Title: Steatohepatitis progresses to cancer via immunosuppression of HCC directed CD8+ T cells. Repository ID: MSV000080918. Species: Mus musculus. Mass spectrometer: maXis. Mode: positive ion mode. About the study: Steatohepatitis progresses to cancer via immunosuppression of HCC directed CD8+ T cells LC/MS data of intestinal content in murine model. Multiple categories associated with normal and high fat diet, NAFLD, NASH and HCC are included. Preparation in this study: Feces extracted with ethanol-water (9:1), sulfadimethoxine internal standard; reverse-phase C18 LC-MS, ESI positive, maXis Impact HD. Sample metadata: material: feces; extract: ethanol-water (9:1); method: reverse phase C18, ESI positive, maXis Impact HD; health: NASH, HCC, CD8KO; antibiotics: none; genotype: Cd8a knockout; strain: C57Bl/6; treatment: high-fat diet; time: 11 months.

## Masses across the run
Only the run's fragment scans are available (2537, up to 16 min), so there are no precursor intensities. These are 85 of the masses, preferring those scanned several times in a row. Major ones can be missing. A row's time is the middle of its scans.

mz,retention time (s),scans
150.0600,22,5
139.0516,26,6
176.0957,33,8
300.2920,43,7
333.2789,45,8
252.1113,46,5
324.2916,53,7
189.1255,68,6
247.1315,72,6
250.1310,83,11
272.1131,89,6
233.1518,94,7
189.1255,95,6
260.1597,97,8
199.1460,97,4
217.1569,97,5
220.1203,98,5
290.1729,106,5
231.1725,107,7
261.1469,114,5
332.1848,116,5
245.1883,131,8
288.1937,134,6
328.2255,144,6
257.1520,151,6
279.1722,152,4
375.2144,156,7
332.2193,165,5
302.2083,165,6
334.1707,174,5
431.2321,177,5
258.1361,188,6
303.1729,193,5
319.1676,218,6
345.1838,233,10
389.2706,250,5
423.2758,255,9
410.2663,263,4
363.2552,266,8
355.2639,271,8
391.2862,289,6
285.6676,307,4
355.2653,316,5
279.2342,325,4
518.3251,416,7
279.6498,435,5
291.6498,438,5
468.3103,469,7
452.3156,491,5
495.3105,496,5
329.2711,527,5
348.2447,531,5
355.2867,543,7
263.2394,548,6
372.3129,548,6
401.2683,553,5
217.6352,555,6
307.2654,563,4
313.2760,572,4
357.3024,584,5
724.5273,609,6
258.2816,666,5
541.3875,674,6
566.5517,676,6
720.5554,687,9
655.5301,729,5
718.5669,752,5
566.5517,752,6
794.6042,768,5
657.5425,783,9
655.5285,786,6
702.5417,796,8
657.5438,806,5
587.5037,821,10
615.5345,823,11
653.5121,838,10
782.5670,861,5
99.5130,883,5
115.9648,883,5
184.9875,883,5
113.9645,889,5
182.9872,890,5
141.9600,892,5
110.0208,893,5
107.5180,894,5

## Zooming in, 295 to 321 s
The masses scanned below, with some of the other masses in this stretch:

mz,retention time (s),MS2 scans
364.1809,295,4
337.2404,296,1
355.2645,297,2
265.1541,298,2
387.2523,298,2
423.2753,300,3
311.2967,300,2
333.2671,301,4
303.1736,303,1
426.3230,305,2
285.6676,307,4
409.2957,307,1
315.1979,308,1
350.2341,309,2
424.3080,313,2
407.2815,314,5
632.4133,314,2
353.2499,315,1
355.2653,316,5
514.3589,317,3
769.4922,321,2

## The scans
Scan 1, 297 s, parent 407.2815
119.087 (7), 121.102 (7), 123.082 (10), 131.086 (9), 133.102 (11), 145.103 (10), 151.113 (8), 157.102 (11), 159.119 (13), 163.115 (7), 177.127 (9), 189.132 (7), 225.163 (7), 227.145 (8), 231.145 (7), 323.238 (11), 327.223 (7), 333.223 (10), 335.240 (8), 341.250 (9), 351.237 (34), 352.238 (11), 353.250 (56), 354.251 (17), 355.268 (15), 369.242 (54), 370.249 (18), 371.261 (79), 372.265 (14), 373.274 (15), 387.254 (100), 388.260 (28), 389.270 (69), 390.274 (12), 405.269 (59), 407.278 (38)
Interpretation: Composition C24H39O5+; not identified further.

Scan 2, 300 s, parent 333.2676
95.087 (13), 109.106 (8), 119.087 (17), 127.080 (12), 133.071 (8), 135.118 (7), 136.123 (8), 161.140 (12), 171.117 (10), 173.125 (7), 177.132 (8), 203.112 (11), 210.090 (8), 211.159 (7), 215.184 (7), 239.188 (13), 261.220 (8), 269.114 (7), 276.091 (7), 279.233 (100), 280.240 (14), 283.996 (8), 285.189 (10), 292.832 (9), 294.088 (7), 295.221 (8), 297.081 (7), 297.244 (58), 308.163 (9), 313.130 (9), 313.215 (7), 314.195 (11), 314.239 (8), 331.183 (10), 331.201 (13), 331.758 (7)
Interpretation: Composition C18H37O5+; not identified further. This scan alone may not settle the call.
Possible structures for C18H36O5 [M+H]+ (probability): Isophloionolic acid, O=C(O)CCCCCCCC(O)C(O)CCCCCCCCO: 0.11 | 9,10,12-trihydroxyoctadecanoic acid, CCCCCCC(O)CC(O)C(O)CCCCCCCC(=O)O: 0.08 | 9,10,13-trihydroxystearic acid, CCCCCC(O)CCC(O)C(O)CCCCCCCC(=O)O: 0.05 | other: 0.76
Peak formulas, by exact mass: m/z 95.087 C7H11+ | m/z 119.087 C9H11+ | m/z 135.118 C10H15+ | m/z 171.117 C13H15+ | m/z 279.233 C18H31O2+ (loss of 3 H2O) | m/z 297.244 C18H33O3+ (loss of 2 H2O)

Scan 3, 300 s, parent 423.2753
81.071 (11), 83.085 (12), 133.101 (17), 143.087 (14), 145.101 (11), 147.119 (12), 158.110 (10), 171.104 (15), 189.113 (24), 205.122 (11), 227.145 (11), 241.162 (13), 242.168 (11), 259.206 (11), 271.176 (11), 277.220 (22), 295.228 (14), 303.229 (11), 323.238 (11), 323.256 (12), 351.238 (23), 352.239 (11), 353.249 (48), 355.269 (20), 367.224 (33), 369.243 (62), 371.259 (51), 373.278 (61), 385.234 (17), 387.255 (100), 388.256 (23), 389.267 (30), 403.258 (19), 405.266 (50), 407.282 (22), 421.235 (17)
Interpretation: Best ion formula, uncertain: C24H39O6+. This scan alone may not settle the call.
Peak formulas, by exact mass: m/z 81.071 C6H9+ | m/z 83.085 C6H11+ | m/z 133.101 C10H13+ | m/z 143.087 C11H11+ | m/z 145.101 C11H13+ | m/z 147.119 C11H15+ | m/z 171.104 C9H15O3+ | m/z 189.113 C9H17O4+ | m/z 205.122 C13H17O2+ | m/z 227.145 C16H19O+ | m/z 259.206 C18H27O+ (loss of C6H12O5) | m/z 277.220 C18H29O2+ (loss of C6H10O4) | m/z 295.228 C18H31O3+ (loss of C6H8O3) | m/z 323.238 C23H31O+ | m/z 369.243 C24H33O3+ (loss of 3 H2O) | m/z 387.255 C24H35O4+ (loss of 2 H2O) | m/z 405.266 C24H37O5+ (loss of H2O)

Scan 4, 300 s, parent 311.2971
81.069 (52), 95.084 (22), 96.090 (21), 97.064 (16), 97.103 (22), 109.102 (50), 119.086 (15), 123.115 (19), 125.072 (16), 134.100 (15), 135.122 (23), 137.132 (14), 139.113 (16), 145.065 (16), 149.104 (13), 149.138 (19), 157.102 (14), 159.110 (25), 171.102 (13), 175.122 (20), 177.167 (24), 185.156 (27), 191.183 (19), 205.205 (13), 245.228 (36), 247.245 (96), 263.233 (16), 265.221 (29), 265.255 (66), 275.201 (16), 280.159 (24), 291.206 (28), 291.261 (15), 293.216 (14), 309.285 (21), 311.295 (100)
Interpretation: Likely formula C20H38O2 ([M+H]+, ion C20H39O2+).

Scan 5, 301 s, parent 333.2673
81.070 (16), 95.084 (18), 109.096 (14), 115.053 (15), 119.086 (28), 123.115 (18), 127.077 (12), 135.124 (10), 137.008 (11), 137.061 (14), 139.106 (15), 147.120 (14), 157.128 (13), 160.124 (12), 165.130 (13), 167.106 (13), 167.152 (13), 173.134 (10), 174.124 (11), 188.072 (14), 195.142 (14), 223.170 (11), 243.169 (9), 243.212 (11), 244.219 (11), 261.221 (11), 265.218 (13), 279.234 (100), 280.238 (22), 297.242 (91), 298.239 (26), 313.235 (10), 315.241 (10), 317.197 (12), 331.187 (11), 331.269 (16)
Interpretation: Composition C18H37O5+; not identified further. This scan alone may not settle the call.
Possible structures for C18H36O5 [M+H]+ (probability): Isophloionolic acid, O=C(O)CCCCCCCC(O)C(O)CCCCCCCCO: 0.11 | 9,10,12-trihydroxyoctadecanoic acid, CCCCCCC(O)CC(O)C(O)CCCCCCCC(=O)O: 0.08 | 9,10,13-trihydroxystearic acid, CCCCCC(O)CCC(O)C(O)CCCCCCCC(=O)O: 0.05 | other: 0.76
Peak formulas, by exact mass: m/z 81.070 C6H9+ | m/z 119.086 C9H11+ | m/z 137.061 C8H9O2+ | m/z 167.106 C10H15O2+ | m/z 173.134 C13H17+ | m/z 243.212 C18H27+ | m/z 261.221 C18H29O+ | m/z 265.218 C17H29O2+ | m/z 279.234 C18H31O2+ (loss of 3 H2O) | m/z 297.242 C18H33O3+ (loss of 2 H2O)

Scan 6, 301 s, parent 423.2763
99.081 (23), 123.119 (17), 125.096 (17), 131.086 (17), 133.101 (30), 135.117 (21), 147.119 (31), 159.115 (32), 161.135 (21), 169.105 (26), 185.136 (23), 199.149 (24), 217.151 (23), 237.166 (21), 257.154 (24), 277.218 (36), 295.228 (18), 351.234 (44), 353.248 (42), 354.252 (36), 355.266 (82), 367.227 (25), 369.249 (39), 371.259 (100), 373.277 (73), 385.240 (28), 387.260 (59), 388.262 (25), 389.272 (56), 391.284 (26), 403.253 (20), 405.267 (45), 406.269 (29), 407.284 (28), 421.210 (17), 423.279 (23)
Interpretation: Best ion formula, uncertain: C24H39O6+.

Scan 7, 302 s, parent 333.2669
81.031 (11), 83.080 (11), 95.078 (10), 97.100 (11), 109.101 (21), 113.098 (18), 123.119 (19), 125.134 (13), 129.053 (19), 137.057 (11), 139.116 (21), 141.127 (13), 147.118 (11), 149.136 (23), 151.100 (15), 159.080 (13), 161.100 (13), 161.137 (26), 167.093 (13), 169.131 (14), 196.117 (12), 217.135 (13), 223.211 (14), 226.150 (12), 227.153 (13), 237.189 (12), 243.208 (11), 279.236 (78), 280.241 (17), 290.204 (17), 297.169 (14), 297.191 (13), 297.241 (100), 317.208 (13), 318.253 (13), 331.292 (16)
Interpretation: Composition C18H37O5+; not identified further. This scan alone may not settle the call. Much of the strong signal is not assigned to this ion.

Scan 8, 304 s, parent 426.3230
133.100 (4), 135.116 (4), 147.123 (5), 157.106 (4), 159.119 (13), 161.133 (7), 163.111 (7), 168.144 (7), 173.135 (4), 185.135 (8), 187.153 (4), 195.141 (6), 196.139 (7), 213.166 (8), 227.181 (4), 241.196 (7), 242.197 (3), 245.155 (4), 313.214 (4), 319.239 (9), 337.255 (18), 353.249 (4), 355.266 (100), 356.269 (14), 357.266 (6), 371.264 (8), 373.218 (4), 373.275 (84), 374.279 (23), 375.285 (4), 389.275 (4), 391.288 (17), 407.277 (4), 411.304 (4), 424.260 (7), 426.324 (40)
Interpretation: Tentative: cholic acid (C24H40O5, [M+NH4]+), CC(CCC(=O)O)C1CCC2C3C(O)CC4CC(O)CCC4(C)C3CC(O)C12C, or a close isomer. (Steroids and steroid derivatives).
Peak formulas, by exact mass: m/z 133.100 C10H13+ | m/z 135.116 C10H15+ | m/z 159.119 C12H15+ | m/z 161.133 C12H17+ | m/z 213.166 C16H21+ | m/z 227.181 C17H23+ | m/z 337.255 C24H33O+ | m/z 355.266 C24H35O2+ | m/z 357.266 C20H37O5+ (loss of C4H7N) | m/z 373.275 C24H37O3+ (loss of 2 H2O + NH3) | m/z 391.288 C24H39O4+ (loss of H2O + NH3) | m/z 426.324 C24H44NO5+ (precursor)

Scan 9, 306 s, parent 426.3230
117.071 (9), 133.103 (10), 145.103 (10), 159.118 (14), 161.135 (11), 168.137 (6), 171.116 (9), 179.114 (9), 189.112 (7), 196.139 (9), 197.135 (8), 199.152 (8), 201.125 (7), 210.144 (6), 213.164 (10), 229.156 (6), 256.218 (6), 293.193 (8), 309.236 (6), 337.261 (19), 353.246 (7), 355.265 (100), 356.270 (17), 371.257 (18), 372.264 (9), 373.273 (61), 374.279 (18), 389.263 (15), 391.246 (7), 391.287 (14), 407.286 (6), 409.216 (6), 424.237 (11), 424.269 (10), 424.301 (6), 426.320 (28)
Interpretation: [M+NH4]+ of C24H40O5: cholic acid, CC(CCC(=O)O)C1CCC2C3C(O)CC4CC(O)CCC4(C)C3CC(O)C12C, or an isomer much like it. Class: Steroids and steroid derivatives.
Peak formulas, by exact mass: m/z 117.071 C9H9+ | m/z 133.103 C10H13+ | m/z 145.103 C11H13+ | m/z 159.118 C12H15+ | m/z 161.135 C12H17+ | m/z 189.112 C9H17O4+ | m/z 213.164 C16H21+ | m/z 355.265 C24H35O2+ | m/z 373.273 C24H37O3+ (loss of 2 H2O + NH3) | m/z 391.287 C24H39O4+ (loss of H2O + NH3) | m/z 426.320 C24H44NO5+ (precursor)

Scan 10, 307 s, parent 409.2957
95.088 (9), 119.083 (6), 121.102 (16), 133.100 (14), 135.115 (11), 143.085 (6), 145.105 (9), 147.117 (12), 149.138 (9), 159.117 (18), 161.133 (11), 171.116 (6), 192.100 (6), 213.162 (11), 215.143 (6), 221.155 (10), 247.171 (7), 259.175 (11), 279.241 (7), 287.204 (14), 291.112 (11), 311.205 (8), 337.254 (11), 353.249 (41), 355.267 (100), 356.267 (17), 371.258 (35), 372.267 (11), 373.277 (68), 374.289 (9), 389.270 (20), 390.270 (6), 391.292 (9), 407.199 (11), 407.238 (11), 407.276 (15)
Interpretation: Appears at about the same time as scan 9, and together they fit one molecule, C24H40O5, as [M+NH4]+ there and [M+H]+ here. Without that clue: [M+H]+ of C24H40O5; probably Muricholic acid, CC(CCC(=O)O)C1CCC2C3C(O)C(O)C4CC(O)CCC4(C)C3CCC12C or a near isomer.
Possible structures for C24H40O5 [M+H]+ (probability): Muricholic acid, CC(CCC(=O)O)C1CCC2C3C(O)C(O)C4CC(O)CCC4(C)C3CCC12C: 0.17 | 3alpha,11beta,12beta-Trihydroxy-5beta-cholan-24-oic Acid, CC(CCC(=O)O)C1CCC2C3CCC4CC(O)CCC4(C)C3C(O)C(O)C12C: 0.04 | 3beta,5alpha,6beta-Trihydroxycholan-24-oic Acid, CC(CCC(=O)O)C1CCC2C3CC(O)C4(O)CC(O)CCC4(C)C3CCC12C: 0.03 | other: 0.76
Peak formulas, by exact mass: m/z 121.102 C9H13+ | m/z 133.100 C10H13+ | m/z 143.085 C11H11+ | m/z 147.117 C11H15+ | m/z 159.117 C12H15+ | m/z 161.133 C12H17+ | m/z 171.116 C13H15+ | m/z 215.143 C15H19O+ | m/z 221.155 C14H21O2+ (loss of C10H20O3) | m/z 247.171 C16H23O2+ (loss of C8H18O3) | m/z 337.254 C24H33O+ | m/z 355.267 C24H35O2+ (loss of 3 H2O) | m/z 373.277 C24H37O3+ (loss of 2 H2O)

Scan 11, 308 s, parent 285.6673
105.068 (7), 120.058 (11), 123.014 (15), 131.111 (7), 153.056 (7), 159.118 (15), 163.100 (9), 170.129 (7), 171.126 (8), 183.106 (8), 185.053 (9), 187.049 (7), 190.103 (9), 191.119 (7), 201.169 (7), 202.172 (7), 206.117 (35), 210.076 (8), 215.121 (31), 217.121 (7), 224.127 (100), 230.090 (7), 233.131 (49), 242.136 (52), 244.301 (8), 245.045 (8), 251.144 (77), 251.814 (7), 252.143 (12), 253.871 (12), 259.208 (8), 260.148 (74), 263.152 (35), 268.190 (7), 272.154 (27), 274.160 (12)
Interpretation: Unassigned.

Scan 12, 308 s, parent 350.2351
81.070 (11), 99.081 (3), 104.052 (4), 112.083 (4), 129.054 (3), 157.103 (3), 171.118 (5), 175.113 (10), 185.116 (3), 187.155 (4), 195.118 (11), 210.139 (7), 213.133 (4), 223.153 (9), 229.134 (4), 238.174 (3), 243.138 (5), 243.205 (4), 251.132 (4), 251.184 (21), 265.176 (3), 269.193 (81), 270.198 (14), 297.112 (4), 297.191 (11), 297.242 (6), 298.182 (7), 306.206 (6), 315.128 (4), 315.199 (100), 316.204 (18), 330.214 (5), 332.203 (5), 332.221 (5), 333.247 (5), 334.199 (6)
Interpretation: Tentatively CC(C)(O)c1ccc2c(c1)C(O)CC1C(C)(C(=O)O)CCCC21C or a related isomer (C20H28O4, [M+NH4]+).
Possible structures for C20H28O4 [M+NH4]+ (probability): CC(C)(O)c1ccc2c(c1)C(O)CC1C(C)(C(=O)O)CCCC21C: 0.26 | CC(CO)c1ccc2c(c1)C(O)CC1C(C)(C(=O)O)CCCC21C: 0.12 | 1beta,7beta-Dihydroxydehydroabietic acid, CC(C)c1ccc2c(c1)C(O)CC1C(C)(C(=O)O)CCC(O)C21C: 0.05 | CC(C)(O)c1ccc2c(c1)CCC1C(C)(C(=O)O)CCC(O)C21C: 0.03 | CC(O)(CO)c1ccc2c(c1)CCC1C(C)(C(=O)O)CCCC21C: 0.03 | other: 0.51
Peak formulas, by exact mass: m/z 81.070 C6H9+ | m/z 171.118 C13H15+ (loss of C7H17NO4) | m/z 175.113 C12H15O+ (loss of C8H17NO3) | m/z 269.193 C19H25O+ | m/z 298.182 C19H24NO2+ | m/z 306.206 C18H28NO3+ (loss of C2H4O) | m/z 315.199 C20H27O3+ (loss of H2O + NH3) | m/z 332.221 C20H30NO3+ (loss of H2O)

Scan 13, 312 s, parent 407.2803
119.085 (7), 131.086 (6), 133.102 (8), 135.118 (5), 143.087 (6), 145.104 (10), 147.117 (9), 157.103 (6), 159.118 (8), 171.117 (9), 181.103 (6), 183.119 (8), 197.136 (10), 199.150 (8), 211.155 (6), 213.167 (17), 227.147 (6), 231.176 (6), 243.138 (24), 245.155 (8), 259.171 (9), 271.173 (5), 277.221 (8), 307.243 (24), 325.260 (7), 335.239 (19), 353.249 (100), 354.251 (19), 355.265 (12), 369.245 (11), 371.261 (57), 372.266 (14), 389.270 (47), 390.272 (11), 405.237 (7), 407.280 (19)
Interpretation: Level 3: C24H38O5 | [M+H]+ | 3-alpha-7-beta-12-keto or isomer | C1CC2C3C(O)CC4CC(O)CCC4(C)C3CC(=O)C2(C)C1C(C)CCC(=O)O. Compound class: Steroids and steroid derivatives.
Peak formulas, by exact mass: m/z 119.085 C9H11+ | m/z 131.086 C10H11+ | m/z 133.102 C10H13+ | m/z 143.087 C11H11+ | m/z 147.117 C11H15+ | m/z 157.103 C12H13+ | m/z 159.118 C12H15+ | m/z 171.117 C13H15+ | m/z 183.119 C14H15+ | m/z 199.150 C15H19+ | m/z 231.176 C16H23O+ (loss of C8H16O4) | m/z 245.155 C16H21O2+ (loss of C8H18O3) | m/z 335.239 C24H31O+ | m/z 353.249 C24H33O2+ (loss of 3 H2O) | m/z 371.261 C24H35O3+ (loss of 2 H2O) | m/z 389.270 C24H37O4+ (loss of H2O) | m/z 407.280 C24H39O5+ (precursor)

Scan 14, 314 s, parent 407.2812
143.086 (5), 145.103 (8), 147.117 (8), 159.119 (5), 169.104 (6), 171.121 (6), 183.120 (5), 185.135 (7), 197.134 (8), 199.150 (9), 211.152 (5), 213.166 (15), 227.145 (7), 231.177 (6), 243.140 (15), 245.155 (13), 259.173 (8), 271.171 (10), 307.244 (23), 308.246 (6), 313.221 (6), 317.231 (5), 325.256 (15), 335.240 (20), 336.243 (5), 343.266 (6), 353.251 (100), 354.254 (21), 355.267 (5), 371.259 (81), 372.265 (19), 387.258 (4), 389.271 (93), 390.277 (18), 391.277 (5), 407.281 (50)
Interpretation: [M+H]+ of C24H38O5. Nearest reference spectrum 3-alpha-7-beta-12-keto, CC12C(=O)CC3C(C(O)CC4CC(O)CCC43C)C1CCC2C(C)CCC(=O)O; the fit is partial, so an isomer is as likely. Class: Lipids and lipid-like molecules > Steroids and steroid derivatives.
Peak formulas, by exact mass: m/z 143.086 C11H11+ | m/z 145.103 C11H13+ | m/z 147.117 C11H15+ | m/z 159.119 C12H15+ | m/z 197.134 C15H17+ | m/z 199.150 C15H19+ | m/z 213.166 C16H21+ (loss of C8H18O5) | m/z 231.177 C16H23O+ (loss of C8H16O4) | m/z 245.155 C16H21O2+ (loss of C8H18O3) | m/z 307.244 C23H31+ | m/z 325.256 C23H33O+ | m/z 335.240 C24H31O+ | m/z 343.266 C23H35O2+ (loss of CH2O2 + H2O) | m/z 353.251 C24H33O2+ (loss of 3 H2O) | m/z 371.259 C24H35O3+ (loss of 2 H2O) | m/z 389.271 C24H37O4+ (loss of H2O) | m/z 407.281 C24H39O5+ (precursor)

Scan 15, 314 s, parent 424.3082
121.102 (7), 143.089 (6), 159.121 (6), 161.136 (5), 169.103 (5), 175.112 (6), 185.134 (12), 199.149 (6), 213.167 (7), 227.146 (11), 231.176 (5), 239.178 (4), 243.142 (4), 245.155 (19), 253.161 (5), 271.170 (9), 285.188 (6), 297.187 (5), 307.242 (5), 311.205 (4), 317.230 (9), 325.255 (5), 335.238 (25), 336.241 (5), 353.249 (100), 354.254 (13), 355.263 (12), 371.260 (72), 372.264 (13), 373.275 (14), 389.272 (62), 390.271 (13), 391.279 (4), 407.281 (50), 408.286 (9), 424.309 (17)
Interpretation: Tentatively 7-Ketodeoxycholic acid, CC(CCC(=O)O)C1CCC2C3C(=O)CC4CC(O)CCC4(C)C3CC(O)C12C (C24H38O5, [M+NH4]+). Class: Steroids and steroid derivatives.
Possible structures for C24H38O5 [M+NH4]+ (probability): 7-Ketodeoxycholic acid, CC(CCC(=O)O)C1CCC2C3C(=O)CC4CC(O)CCC4(C)C3CC(O)C12C: 0.63 | other: 0.37
Peak formulas, by exact mass: m/z 121.102 C9H13+ | m/z 169.103 C13H13+ | m/z 175.112 C12H15O+ | m/z 185.134 C14H17+ | m/z 199.149 C15H19+ | m/z 227.146 C16H19O+ | m/z 231.176 C16H23O+ (loss of C8H19NO4) | m/z 307.242 C23H31+ | m/z 325.255 C23H33O+ | m/z 335.238 C24H31O+ | m/z 353.249 C24H33O2+ | m/z 371.260 C24H35O3+ (loss of 2 H2O + NH3) | m/z 389.272 C24H37O4+ (loss of H2O + NH3) | m/z 407.281 C24H39O5+ (loss of NH3) | m/z 424.309 C24H42NO5+ (precursor)

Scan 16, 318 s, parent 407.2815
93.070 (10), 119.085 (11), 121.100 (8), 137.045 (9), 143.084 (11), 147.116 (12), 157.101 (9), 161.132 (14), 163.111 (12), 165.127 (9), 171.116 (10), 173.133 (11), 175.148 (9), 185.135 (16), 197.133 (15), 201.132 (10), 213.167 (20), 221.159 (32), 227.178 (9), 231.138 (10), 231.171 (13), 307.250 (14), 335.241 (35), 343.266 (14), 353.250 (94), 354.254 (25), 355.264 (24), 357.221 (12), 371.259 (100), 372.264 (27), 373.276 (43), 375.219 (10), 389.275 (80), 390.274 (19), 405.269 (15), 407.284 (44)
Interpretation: Likely formula C24H38O5 ([M+H]+, ion C24H39O5+). Class: Steroids and steroid derivatives.
Possible structures for C24H38O5 [M+H]+ (probability): 6alpha,7alpha-Dihydroxy-3-oxo-5beta-cholan-24-oic Acid, CC(CCC(=O)O)C1CCC2C3C(O)C(O)C4CC(=O)CCC4(C)C3CCC12C: 0.04 | 3alpha,12beta-Dihydroxy-11-oxo-5beta-cholan-24-oic Acid, CC(CCC(=O)O)C1CCC2C3CCC4CC(O)CCC4(C)C3C(=O)C(O)C12C: 0.04 | 3-alpha-7-beta-12-keto, CC(CCC(=O)O)C1CCC2C3C(O)CC4CC(O)CCC4(C)C3CC(=O)C12C: 0.04 | CC(CCC(=O)O)C1CCC2C3C(O)CC4CC(O)CCC4(C)C3C(=O)CC12C: 0.04 | other: 0.84
Peak formulas, by exact mass: m/z 93.070 C7H9+ | m/z 119.085 C9H11+ | m/z 137.045 C4H9O5+ | m/z 147.116 C11H15+ | m/z 157.101 C12H13+ | m/z 161.132 C12H17+ | m/z 163.111 C11H15O+ | m/z 165.127 C11H17O+ | m/z 173.133 C13H17+ | m/z 175.148 C13H19+ | m/z 185.135 C14H17+ | m/z 197.133 C15H17+ | m/z 231.138 C15H19O2+ (loss of C9H20O3) | m/z 307.250 C16H35O5+ (loss of C8H4) | m/z 335.241 C24H31O+ | m/z 343.266 C23H35O2+ (loss of CH2O2 + H2O) | m/z 353.250 C24H33O2+ (loss of 3 H2O) | m/z 371.259 C24H35O3+ (loss of 2 H2O) | m/z 407.284 C24H39O5+ (precursor)

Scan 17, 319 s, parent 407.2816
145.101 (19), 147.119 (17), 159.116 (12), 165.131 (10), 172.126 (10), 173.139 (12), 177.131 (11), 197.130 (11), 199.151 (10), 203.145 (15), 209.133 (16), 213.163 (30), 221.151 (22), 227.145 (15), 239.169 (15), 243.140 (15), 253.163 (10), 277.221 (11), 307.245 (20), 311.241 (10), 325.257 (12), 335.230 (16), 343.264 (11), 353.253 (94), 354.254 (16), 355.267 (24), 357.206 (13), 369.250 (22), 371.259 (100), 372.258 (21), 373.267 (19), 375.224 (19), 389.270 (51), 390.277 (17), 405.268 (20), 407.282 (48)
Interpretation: Composition C24H39O5+; not identified further.

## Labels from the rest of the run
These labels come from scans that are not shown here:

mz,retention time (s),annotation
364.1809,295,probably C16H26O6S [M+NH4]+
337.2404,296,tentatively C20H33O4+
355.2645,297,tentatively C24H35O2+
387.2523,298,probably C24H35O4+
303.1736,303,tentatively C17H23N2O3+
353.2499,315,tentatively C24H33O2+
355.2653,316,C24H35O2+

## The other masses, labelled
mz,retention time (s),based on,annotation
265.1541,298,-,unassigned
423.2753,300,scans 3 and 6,tentatively C24H39O6+
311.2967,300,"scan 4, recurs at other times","probably C20H38O2 [M+H]+ (perhaps background, or a peak's tail)"
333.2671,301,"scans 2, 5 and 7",probably C18H37O5+
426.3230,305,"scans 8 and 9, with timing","cholic acid or an isomer, C24H40O5 [M+NH4]+, though it may just be [M+NH4]+ of the molecule that gives 409.2957 (likely Muricholic acid or an isomer)"
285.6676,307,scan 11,unassigned
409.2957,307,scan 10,"likely Muricholic acid or an isomer, C24H40O5 [M+H]+"
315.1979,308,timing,probably [M+H-H2O]+ of the molecule that gives 350.2341 (C20H28O4)
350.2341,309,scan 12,"tentatively CC(C)(O)c1ccc2c(c1)C(O)CC1C(C)(C(=O)O)CCCC21C or an isomer, C20H28O4 [M+NH4]+"
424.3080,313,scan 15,"tentatively 7-Ketodeoxycholic acid, C24H38O5 [M+NH4]+"
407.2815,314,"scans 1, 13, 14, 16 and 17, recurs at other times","tentatively 3-alpha-7-beta-12-keto or an isomer, C24H38O5 [M+H]+ (perhaps background, or a peak's tail)"
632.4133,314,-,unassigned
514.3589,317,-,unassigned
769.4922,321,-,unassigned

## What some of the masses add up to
- At 309 s, 2 masses probably come from one molecule, tentatively CC(C)(O)c1ccc2c(c1)C(O)CC1C(C)(C(=O)O)CCCC21C or an isomer (C20H28O4): 350.2341 [M+NH4]+ and 315.1979 [M+H-H2O]+.